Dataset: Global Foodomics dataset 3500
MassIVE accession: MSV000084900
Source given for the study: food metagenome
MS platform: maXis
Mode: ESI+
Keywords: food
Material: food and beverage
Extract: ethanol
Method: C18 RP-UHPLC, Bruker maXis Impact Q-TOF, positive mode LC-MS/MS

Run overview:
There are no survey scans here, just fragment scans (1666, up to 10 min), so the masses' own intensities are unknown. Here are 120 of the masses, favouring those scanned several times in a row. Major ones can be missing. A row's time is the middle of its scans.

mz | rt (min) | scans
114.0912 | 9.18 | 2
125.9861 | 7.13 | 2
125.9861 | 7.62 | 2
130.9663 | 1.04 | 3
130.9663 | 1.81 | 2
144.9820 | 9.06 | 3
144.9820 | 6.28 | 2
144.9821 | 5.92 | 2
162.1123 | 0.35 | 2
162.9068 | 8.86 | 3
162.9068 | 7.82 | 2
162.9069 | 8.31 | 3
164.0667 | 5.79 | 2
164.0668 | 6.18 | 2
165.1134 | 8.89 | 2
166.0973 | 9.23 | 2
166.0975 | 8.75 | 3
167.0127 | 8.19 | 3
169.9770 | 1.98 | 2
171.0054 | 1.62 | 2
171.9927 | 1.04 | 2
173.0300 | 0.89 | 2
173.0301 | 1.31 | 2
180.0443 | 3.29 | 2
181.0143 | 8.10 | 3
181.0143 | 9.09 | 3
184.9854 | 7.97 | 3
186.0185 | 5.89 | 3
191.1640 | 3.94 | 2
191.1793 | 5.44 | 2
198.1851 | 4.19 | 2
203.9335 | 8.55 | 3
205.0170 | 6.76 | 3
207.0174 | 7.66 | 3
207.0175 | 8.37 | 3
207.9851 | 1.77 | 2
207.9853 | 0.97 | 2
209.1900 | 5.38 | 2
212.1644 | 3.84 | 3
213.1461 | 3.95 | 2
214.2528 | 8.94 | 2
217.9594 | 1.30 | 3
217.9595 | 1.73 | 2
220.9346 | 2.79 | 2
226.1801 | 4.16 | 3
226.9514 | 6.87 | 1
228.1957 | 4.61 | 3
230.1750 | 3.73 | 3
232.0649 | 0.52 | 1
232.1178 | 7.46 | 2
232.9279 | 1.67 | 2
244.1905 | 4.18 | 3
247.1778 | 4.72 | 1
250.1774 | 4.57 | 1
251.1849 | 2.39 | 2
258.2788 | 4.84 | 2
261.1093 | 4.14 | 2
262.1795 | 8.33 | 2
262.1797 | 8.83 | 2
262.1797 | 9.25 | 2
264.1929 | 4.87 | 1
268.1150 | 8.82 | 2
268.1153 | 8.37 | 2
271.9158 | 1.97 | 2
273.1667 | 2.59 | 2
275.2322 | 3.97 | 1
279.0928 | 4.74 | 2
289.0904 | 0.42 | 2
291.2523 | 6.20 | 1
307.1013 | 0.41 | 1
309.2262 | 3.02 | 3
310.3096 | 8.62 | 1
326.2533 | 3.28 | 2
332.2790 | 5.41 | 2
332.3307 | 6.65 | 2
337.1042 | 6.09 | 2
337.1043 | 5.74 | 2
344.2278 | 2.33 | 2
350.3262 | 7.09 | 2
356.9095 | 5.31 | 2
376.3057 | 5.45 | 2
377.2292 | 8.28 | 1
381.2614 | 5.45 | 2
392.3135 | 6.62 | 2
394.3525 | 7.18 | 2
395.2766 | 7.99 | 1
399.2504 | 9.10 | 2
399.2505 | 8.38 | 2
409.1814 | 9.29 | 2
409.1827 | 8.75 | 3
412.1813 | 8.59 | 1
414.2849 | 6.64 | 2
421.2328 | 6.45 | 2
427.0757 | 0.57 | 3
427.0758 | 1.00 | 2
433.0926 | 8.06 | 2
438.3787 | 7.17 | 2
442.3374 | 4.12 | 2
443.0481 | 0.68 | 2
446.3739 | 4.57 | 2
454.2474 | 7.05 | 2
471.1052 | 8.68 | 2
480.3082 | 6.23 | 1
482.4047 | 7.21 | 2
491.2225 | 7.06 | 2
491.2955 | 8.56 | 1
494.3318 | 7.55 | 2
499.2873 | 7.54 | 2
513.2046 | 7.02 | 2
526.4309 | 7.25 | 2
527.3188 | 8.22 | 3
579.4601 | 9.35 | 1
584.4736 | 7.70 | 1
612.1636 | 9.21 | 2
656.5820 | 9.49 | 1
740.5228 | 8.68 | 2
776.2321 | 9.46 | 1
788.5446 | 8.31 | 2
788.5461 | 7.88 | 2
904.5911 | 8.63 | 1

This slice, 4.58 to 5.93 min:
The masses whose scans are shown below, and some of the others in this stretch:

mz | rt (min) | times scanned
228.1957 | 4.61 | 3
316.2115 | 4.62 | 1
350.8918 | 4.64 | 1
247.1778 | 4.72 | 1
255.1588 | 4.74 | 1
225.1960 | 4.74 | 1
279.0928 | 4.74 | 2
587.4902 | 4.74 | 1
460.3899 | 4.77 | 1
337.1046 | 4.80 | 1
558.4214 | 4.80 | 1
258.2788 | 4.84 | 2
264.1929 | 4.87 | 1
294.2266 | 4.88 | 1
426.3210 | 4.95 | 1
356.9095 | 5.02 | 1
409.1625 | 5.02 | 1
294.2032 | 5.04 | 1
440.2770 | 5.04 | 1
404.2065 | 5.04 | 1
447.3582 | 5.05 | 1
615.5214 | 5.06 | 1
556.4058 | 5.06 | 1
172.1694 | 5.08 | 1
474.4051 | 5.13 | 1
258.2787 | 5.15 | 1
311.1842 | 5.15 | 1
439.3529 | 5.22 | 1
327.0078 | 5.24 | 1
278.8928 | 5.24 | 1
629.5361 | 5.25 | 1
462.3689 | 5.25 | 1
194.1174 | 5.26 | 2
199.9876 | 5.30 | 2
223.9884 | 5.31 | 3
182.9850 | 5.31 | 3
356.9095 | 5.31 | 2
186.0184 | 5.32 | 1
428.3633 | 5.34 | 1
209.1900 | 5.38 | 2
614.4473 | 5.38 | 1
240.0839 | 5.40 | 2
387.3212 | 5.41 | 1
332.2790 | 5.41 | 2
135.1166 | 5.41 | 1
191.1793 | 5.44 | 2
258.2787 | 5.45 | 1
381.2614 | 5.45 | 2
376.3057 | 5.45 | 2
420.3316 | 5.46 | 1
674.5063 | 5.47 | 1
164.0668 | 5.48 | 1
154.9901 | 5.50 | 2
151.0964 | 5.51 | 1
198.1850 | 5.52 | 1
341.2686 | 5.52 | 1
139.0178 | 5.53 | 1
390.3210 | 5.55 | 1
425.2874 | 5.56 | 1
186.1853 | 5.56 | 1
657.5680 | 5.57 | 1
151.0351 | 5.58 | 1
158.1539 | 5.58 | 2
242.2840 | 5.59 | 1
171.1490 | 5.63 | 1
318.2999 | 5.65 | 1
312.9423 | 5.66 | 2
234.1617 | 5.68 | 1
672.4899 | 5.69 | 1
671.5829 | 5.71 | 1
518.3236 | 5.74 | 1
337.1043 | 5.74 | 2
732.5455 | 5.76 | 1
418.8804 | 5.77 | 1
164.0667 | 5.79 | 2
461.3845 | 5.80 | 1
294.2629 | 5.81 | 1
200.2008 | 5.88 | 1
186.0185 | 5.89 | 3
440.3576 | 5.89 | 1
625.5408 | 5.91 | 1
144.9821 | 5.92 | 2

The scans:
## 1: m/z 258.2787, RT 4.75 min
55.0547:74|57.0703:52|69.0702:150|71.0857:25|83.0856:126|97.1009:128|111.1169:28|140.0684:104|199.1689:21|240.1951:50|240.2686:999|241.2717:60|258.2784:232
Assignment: Ion C16H36NO+, likely [M+H]+ of C16H35NO; structure open.
Chance of each structure for C16H35NO [M+H]+:
  1-aminohexadecan-2-ol, CCCCCCCCCCCCCCC(O)CN: 22%
  CCCCCCCCCCCCC(O)CCCN (in silico): 3%
  none of these: 75%

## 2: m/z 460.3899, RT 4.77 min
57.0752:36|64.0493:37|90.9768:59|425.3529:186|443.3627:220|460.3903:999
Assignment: Ion formula C28H50N3O2+; adduct and structure open.
Chance of each structure for C28H49N3O2 [M+H]+:
  CC(CCC(=O)N1CCNCC1)C1CCC2C3C(O)CC4CC(N)CCC4(C)C3CCC12C (in silico): 5%
  CC(CCC(=O)N1CCNCC1)C1CCC2C3CCC4CC(N)CCC4(C)C3CC(O)C12C (in silico): 4%
  CC(CCC(=O)NCCCCN)C1CCC2C3CCC4CC(N)CCC4(C)C3CC(=O)C12C (in silico): 3%
  none of these: 88%

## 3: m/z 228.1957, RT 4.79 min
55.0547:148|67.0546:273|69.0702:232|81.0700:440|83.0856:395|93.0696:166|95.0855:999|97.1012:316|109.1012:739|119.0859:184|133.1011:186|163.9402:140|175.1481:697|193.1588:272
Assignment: Ion formula C13H26NO2+; adduct and structure open. Likely class: Fatty Acyls.

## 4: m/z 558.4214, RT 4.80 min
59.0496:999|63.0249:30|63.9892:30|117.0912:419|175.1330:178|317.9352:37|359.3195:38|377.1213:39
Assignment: PPG (9), CC(O)COC(C)COC(C)COC(C)COC(C)COC(C)COC(C)COC(C)COC(C)CO; C27H56O10, [M+NH4]+. No standard was run. Likely class: Organooxygen compounds.
Chance of each structure for C27H56O10 [M+NH4]+:
  PPG (9), CC(O)COC(C)COC(C)COC(C)COC(C)COC(C)COC(C)COC(C)COC(C)CO: 96%
  none of these: 4%

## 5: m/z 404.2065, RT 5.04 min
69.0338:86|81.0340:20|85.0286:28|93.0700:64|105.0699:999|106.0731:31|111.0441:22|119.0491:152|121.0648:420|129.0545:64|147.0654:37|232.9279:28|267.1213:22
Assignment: Ion C22H30NO6+, likely [M+NH4]+ of C22H26O6; structure open.
Chance of each structure for C22H26O6 [M+NH4]+:
  Cc1ccc(C2OC3COC(c4ccc(C)cc4)OC3C(C(O)CO)O2)cc1: 47%
  Cc1ccc(C2OCC(C(O)C(O)C3COC(c4ccc(C)cc4)O3)O2)cc1: 9%
  Cc1ccccc1C1OC2COC(c3ccccc3C)OC2C(C(O)CO)O1: 4%
  Cc1ccc(C2OCC(C3OC(c4ccc(C)cc4)OC3C(O)CO)O2)cc1: 3%
  none of these: 37%

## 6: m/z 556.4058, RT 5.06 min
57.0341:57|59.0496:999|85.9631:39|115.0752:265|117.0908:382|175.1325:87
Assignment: Ion C27H58NO10+, likely [M+NH4]+ of C27H54O10; structure open. Likely class: Organooxygen compounds.
Chance of each structure for C27H54O10 [M+NH4]+:
  CC(O)COC(C)COC(C)COC(C)COC(C)COC(C)COC(C)COC(C)COCC1CO1 (in silico): 11%
  CC(CO)OCC(C)OCC(C)OCC(C)OCC(C)OCC(C)OCC(C)OCC(C)OCC1CO1 (in silico): 3%
  none of these: 86%

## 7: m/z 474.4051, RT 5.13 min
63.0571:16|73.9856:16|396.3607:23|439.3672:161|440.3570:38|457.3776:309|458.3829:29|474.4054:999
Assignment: Tentative composition C29H52N3O2+.

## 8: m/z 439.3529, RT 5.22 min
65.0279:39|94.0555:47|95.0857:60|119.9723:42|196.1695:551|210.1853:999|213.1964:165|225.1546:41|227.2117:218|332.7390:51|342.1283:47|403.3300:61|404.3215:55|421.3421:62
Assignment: Fragments: 421.3421 C25H45N2O3+, 403.3300 C25H43N2O2+, 227.2117 C13H27N2O+, 213.1964 C12H25N2O+, 210.1853 C13H24NO+, 196.1695 C12H22NO+. Ion formula C25H47N2O4+; adduct and structure open.

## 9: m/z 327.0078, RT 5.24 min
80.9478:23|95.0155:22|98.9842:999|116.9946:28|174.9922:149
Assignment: Ion formula C9H19Cl3O4P+; adduct and structure open. Likely class: Organic phosphoric acids and derivatives.
Chance of each structure for C9H18Cl3O4P [M+H]+:
  Tris(1-chloro-2-propyl)phosphate, CC(CCl)OP(=O)(OC(C)CCl)OC(C)CCl: 28%
  bis(1-chloropropan-2-yl) 2-chloropropyl phosphate, CC(Cl)COP(=O)(OC(C)CCl)OC(C)CCl: 5%
  Tris(2-chloropropyl) phosphate, CC(Cl)COP(=O)(OCC(C)Cl)OCC(C)Cl: 4%
  none of these: 63%

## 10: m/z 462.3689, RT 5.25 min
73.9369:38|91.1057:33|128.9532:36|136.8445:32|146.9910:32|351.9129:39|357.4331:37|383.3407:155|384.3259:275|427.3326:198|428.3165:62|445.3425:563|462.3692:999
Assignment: Peaks explained: 445.3425 C27H45N2O3+, 427.3326 C27H43N2O2+, 384.3259 C26H42NO+, 383.3407 C26H43N2+. Ion formula C27H48N3O3+; adduct and structure open. Likely class: Steroids and steroid derivatives.

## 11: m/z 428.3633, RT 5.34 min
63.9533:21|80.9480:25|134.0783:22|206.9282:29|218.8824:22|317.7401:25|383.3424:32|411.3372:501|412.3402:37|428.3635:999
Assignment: Assigned ions: 411.3372 C27H43N2O+, 383.3424 C26H43N2+. Ion formula C27H46N3O+; adduct and structure open.

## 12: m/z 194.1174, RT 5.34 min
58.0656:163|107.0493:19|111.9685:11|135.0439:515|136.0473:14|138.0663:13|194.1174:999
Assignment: Neutral losses: C3H9N to 135.0439. Assigned product ions: 135.0439 C8H7O2+, 58.0656 C3H8N+. [M]+ of C11H16NO2; best candidate, uncertain: (4-carboxyphenyl)methyl-trimethylazanium, C[N+](C)(C)Cc1ccc(C(=O)O)cc1.
Chance of each structure for C11H16NO2 [M]+:
  (4-carboxyphenyl)methyl-trimethylazanium, C[N+](C)(C)Cc1ccc(C(=O)O)cc1: 58%
  (3-carboxyphenyl)methyl-trimethylazanium, C[N+](C)(C)Cc1cccc(C(=O)O)c1: 6%
  none of these: 36%

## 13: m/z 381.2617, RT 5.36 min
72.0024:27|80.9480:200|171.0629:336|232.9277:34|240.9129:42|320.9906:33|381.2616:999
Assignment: Ion C20H38NaO5+, likely [M+Na]+ of C20H38O5; structure open. This ion alone may not settle the call.

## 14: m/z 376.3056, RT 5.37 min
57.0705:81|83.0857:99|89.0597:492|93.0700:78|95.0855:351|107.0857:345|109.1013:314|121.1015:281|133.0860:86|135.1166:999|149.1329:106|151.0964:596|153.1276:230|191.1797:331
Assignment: Appears at about the same time as scan 13, and the two masses fit one molecule, C20H38O5, as [M+Na]+ there and [M+NH4]+ here. That would make the ion C20H42NO5+.

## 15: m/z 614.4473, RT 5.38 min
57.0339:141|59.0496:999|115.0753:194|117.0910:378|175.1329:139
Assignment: Ion C30H64NO11+, likely [M+NH4]+ of C30H60O11; structure open. Likely class: Organooxygen compounds.
Chance of each structure for C30H60O11 [M+NH4]+:
  CC(O)COC(C)COC(C)COC(C)COC(C)COC(C)COC(C)COC(C)COC(C)COCC1CO1 (in silico): 16%
  CC(CO)OCC(C)OCC(C)OCC(C)OCC(C)OCC(C)OCC(C)OCC(C)OCC(C)OCC1CO1 (in silico): 6%
  none of these: 78%

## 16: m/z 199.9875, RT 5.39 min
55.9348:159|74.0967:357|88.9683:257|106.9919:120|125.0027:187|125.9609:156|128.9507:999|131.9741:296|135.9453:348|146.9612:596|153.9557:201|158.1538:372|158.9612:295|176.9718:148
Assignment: Likely inorganic or metal-containing ion.

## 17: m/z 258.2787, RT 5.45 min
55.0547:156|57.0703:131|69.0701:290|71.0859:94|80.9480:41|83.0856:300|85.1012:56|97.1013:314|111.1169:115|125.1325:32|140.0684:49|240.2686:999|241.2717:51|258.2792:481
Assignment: Fragments: 240.2686 C16H34N+, 97.1013 C7H13+, 83.0856 C6H11+. Ion C16H36NO+, likely [M+H]+ of C16H35NO; structure open.
Chance of each structure for C16H35NO [M+H]+:
  1-aminohexadecan-2-ol, CCCCCCCCCCCCCCC(O)CN: 22%
  CCCCCCCCCCCCC(O)CCCN (in silico): 3%
  none of these: 75%

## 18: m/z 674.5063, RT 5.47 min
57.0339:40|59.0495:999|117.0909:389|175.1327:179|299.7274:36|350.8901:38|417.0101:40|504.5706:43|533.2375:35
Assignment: PPG (11), CC(O)COC(C)COC(C)COC(C)COC(C)COC(C)COC(C)COC(C)COC(C)COC(C)COC(C)CO; C33H68O12, [M+NH4]+. No standard was run. Likely class: Organooxygen compounds.
Chance of each structure for C33H68O12 [M+NH4]+:
  PPG (11), CC(O)COC(C)COC(C)COC(C)COC(C)COC(C)COC(C)COC(C)COC(C)COC(C)COC(C)CO: 93%
  none of these: 7%

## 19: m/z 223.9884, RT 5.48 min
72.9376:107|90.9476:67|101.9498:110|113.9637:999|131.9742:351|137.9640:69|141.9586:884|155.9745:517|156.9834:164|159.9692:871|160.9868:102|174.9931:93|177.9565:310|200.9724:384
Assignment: Likely inorganic or metal-containing ion.

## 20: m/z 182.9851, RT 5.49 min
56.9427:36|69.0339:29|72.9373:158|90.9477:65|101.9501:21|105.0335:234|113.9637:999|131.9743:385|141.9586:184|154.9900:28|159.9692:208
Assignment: Likely inorganic or metal-containing ion.

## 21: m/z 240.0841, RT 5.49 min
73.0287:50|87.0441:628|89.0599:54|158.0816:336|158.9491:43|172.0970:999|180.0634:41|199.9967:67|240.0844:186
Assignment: By mass alone: 172.0970 C8H14NO3+, 158.0816 C7H12NO3+, 89.0599 C4H9O2+, 87.0441 C4H7O2+. Tentative formulas, best first: C9H15NNaO5+, score 0.20.

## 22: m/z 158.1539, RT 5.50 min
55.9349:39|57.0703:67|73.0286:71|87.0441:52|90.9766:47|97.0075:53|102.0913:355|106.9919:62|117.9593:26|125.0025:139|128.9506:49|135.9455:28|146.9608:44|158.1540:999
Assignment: Neutral losses: C4H8 to 102.0913. Assigned ions: 102.0913 C5H12NO+, 57.0703 C4H9+. Ion C9H20NO+, likely [M+H]+ of C9H19NO; structure open.

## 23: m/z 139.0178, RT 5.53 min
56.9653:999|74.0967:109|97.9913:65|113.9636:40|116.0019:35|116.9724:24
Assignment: Likely inorganic or metal-containing ion.

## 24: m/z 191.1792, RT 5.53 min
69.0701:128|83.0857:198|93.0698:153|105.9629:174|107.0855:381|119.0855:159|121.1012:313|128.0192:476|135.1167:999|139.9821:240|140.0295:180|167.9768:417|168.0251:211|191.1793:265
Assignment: Neutral losses: C4H8 to 135.1167. Tentative composition C14H23+. Possibly formed in the source.

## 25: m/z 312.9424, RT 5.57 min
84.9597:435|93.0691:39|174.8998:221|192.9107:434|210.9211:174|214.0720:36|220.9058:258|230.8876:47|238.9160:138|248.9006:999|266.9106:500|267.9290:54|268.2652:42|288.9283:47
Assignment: Likely inorganic or metal-containing ion.

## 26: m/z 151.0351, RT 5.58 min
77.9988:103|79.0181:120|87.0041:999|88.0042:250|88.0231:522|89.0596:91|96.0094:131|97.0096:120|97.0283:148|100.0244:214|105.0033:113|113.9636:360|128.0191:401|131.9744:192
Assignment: Probably not a sample metabolite as such: magnesium adduct ion, MgC5H7N2O2+.

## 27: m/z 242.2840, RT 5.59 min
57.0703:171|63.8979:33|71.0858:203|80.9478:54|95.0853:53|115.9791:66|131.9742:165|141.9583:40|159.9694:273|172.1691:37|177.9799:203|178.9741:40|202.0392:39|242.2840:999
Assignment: Ion formula C16H36N+; adduct and structure open.

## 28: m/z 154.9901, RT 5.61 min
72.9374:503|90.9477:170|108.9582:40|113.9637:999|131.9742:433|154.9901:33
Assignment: Likely inorganic or metal-containing ion.

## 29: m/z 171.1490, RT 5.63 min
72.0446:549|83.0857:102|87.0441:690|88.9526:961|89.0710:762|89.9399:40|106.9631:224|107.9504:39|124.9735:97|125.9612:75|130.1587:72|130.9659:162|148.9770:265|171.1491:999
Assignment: Assigned ions: 89.0710 C3H9N2O+, 72.0446 C3H6NO+. Ion C9H19N2O+, likely [M+H]+ of C9H18N2O; structure open.

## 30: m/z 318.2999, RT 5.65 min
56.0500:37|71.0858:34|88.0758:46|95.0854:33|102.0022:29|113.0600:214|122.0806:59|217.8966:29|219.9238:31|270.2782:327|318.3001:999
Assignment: Fragments: 270.2782 C17H36NO+, 113.0600 C6H9O2+. Ion formula C18H40NO3+; adduct and structure open. Likely class: Organonitrogen compounds.
Chance of each structure for C18H40NO3 [M]+:
  CCCCCCCCCCCCCC[N+](O)(CCO)CCO (in silico): 15%
  CCCCCCCCCCCCCC[N+](CO)(CO)CCO (in silico): 5%
  none of these: 80%

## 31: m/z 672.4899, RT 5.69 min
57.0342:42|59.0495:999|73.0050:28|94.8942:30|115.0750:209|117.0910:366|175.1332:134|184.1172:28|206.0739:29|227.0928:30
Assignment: Peaks explained: 117.0910 C6H13O2+, 115.0750 C6H11O2+, 59.0495 C3H7O+. Ion C33H70NO12+, likely [M+NH4]+ of C33H66O12; structure open. Likely class: Organooxygen compounds.
Chance of each structure for C33H66O12 [M+NH4]+:
  CC(O)COC(C)COC(C)COC(C)COC(C)COC(C)COC(C)COC(C)COC(C)COC(C)COCC1CO1 (in silico): 8%
  CC(CO)OCC(C)OCC(C)OCC(C)OCC(C)OCC(C)OCC(C)OCC(C)OCC(C)OCC(C)OCC1CO1 (in silico): 3%
  none of these: 89%

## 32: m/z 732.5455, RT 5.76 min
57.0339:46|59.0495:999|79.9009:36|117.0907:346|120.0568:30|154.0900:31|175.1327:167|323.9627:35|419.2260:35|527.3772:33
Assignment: PPG (12), CC(O)COC(C)COC(C)COC(C)COC(C)COC(C)COC(C)COC(C)COC(C)COC(C)COC(C)COC(C)CO; C36H74O13, [M+NH4]+. No standard was run. Likely class: Organooxygen compounds.
Chance of each structure for C36H74O13 [M+NH4]+:
  PPG (12), CC(O)COC(C)COC(C)COC(C)COC(C)COC(C)COC(C)COC(C)COC(C)COC(C)COC(C)COC(C)CO: 94%
  none of these: 6%

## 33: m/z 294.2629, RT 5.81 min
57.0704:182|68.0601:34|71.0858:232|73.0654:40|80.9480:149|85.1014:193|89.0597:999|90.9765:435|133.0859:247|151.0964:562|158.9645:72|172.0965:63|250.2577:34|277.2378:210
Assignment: Assigned product ions: 277.2378 C15H33O4+, 151.0964 C6H15O4+, 85.1014 C6H13+, 71.0858 C5H11+. Ion C15H36NO4+, likely [M+NH4]+ of C15H32O4; structure open. Likely class: Organooxygen compounds.
Chance of each structure for C15H32O4 [M+NH4]+:
  2-[2-(2-nonoxyethoxy)ethoxy]ethanol, CCCCCCCCCOCCOCCOCCO: 49%
  2-[2-[2-(7-methyloctoxy)ethoxy]ethoxy]ethanol, CC(C)CCCCCCOCCOCCOCCO: 4%
  2-[2-[2-(6-methyloctoxy)ethoxy]ethoxy]ethanol, CCC(C)CCCCCOCCOCCOCCO: 4%
  none of these: 43%

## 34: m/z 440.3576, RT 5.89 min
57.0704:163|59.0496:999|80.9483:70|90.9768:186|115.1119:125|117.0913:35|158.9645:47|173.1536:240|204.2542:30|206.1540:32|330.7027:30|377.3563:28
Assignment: Ion C22H50NO7+, likely [M+NH4]+ of C22H46O7; structure open. Likely class: Organooxygen compounds.
Chance of each structure for C22H46O7 [M+NH4]+:
  CCCCOCC(C)OCC(C)OCC(C)OCC(C)OCC(C)OCC(C)O: 44%
  CCCCOC(C)COC(C)COC(C)COC(C)COC(C)COC(C)CO: 14%
  CC(C)COC(C)COC(C)COC(C)COC(C)COC(C)COC(C)CO: 5%
  none of these: 37%

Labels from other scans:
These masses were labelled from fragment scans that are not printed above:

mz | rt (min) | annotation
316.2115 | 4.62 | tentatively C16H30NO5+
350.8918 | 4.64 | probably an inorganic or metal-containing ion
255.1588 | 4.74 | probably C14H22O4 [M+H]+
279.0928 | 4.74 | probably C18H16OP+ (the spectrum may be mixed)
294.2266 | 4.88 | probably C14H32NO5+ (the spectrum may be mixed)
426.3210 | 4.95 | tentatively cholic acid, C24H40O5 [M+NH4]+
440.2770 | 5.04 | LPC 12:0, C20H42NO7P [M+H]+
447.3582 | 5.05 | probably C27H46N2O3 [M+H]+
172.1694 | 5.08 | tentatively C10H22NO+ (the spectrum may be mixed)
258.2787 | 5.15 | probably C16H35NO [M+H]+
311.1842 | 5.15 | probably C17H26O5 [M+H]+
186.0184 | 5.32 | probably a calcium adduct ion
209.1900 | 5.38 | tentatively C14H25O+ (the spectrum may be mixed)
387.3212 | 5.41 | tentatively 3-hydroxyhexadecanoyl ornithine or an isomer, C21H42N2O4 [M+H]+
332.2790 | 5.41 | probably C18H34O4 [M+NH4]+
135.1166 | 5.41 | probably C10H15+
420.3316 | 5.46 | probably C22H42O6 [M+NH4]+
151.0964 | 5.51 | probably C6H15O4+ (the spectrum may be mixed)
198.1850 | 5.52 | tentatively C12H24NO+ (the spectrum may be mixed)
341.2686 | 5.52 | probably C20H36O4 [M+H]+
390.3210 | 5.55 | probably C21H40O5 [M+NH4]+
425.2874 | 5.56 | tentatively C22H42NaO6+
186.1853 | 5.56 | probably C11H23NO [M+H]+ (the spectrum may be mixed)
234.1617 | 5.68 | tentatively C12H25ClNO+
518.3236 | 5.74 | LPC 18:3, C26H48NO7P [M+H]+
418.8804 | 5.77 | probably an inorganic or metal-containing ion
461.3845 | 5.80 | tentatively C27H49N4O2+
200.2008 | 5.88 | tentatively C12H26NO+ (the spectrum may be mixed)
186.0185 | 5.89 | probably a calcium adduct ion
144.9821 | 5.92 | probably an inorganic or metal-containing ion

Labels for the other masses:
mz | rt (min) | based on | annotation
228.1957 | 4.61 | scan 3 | C13H26NO2+
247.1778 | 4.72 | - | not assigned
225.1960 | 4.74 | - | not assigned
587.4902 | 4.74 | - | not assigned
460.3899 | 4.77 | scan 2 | C28H50N3O2+
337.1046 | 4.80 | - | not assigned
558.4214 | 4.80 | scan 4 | PPG (9), C27H56O10 [M+NH4]+, usually a lab contaminant
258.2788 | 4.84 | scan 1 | probably C16H35NO [M+H]+
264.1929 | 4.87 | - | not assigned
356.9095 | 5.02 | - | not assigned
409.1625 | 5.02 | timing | probably [M+Na]+ of the molecule that gives 404.2065 (C22H26O6)
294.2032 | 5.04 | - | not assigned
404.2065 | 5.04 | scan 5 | probably C22H26O6 [M+NH4]+
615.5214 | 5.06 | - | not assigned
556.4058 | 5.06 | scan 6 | probably C27H54O10 [M+NH4]+
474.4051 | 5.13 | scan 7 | tentatively C29H52N3O2+
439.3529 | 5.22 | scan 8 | C25H47N2O4+
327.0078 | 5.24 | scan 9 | C9H19Cl3O4P+
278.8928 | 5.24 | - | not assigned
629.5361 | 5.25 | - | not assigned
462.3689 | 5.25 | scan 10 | C27H48N3O3+
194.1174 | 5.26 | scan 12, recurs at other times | tentatively (4-carboxyphenyl)methyl-trimethylazanium, C11H16NO2 [M]+, usually a lab contaminant (perhaps background, or a peak's tail)
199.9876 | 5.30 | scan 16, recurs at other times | probably an inorganic or metal-containing ion (perhaps background, or a peak's tail)
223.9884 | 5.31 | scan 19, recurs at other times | probably an inorganic or metal-containing ion (perhaps background, or a peak's tail)
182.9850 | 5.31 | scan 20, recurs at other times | probably an inorganic or metal-containing ion (perhaps background, or a peak's tail)
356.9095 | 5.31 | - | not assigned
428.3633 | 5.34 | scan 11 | C27H46N3O+
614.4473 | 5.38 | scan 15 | probably C30H60O11 [M+NH4]+
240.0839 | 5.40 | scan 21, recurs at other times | not assigned (perhaps background, or a peak's tail)
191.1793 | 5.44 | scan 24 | tentatively C14H23+
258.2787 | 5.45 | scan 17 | probably C16H35NO [M+H]+
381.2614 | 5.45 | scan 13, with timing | probably [M+Na]+ of the molecule that gives 376.3057 (C20H38O5)
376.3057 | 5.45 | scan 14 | probably C20H38O5 [M+NH4]+
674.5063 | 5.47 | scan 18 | PPG (11), C33H68O12 [M+NH4]+, usually a lab contaminant
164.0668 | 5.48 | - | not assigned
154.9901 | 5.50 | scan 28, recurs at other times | probably an inorganic or metal-containing ion (perhaps background, or a peak's tail)
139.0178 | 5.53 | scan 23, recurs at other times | probably an inorganic or metal-containing ion (perhaps background, or a peak's tail)
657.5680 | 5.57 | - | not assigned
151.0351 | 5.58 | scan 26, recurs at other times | probably a magnesium adduct ion (perhaps background, or a peak's tail)
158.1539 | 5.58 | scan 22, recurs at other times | probably C9H19NO [M+H]+ (perhaps background, or a peak's tail)
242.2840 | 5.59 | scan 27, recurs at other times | probably C16H36N+ (perhaps background, or a peak's tail)
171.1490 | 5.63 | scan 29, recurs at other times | probably C9H18N2O [M+H]+ (perhaps background, or a peak's tail)
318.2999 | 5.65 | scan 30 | C18H40NO3+
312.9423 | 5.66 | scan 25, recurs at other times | probably an inorganic or metal-containing ion (perhaps background, or a peak's tail)
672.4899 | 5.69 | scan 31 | probably C33H66O12 [M+NH4]+
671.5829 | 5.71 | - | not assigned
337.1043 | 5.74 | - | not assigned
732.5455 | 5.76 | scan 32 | PPG (12), C36H74O13 [M+NH4]+, usually a lab contaminant
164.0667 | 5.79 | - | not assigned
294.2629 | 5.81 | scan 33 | probably C15H32O4 [M+NH4]+
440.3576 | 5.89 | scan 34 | probably C22H46O7 [M+NH4]+
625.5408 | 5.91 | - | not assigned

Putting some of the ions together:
- At 5.04 min, 2 masses probably come from one molecule, C22H26O6: 404.2065 [M+NH4]+ and 409.1625 [M+Na]+.
- At 5.45 min, 2 masses probably come from one molecule, C20H38O5: 376.3057 [M+NH4]+ and 381.2614 [M+Na]+.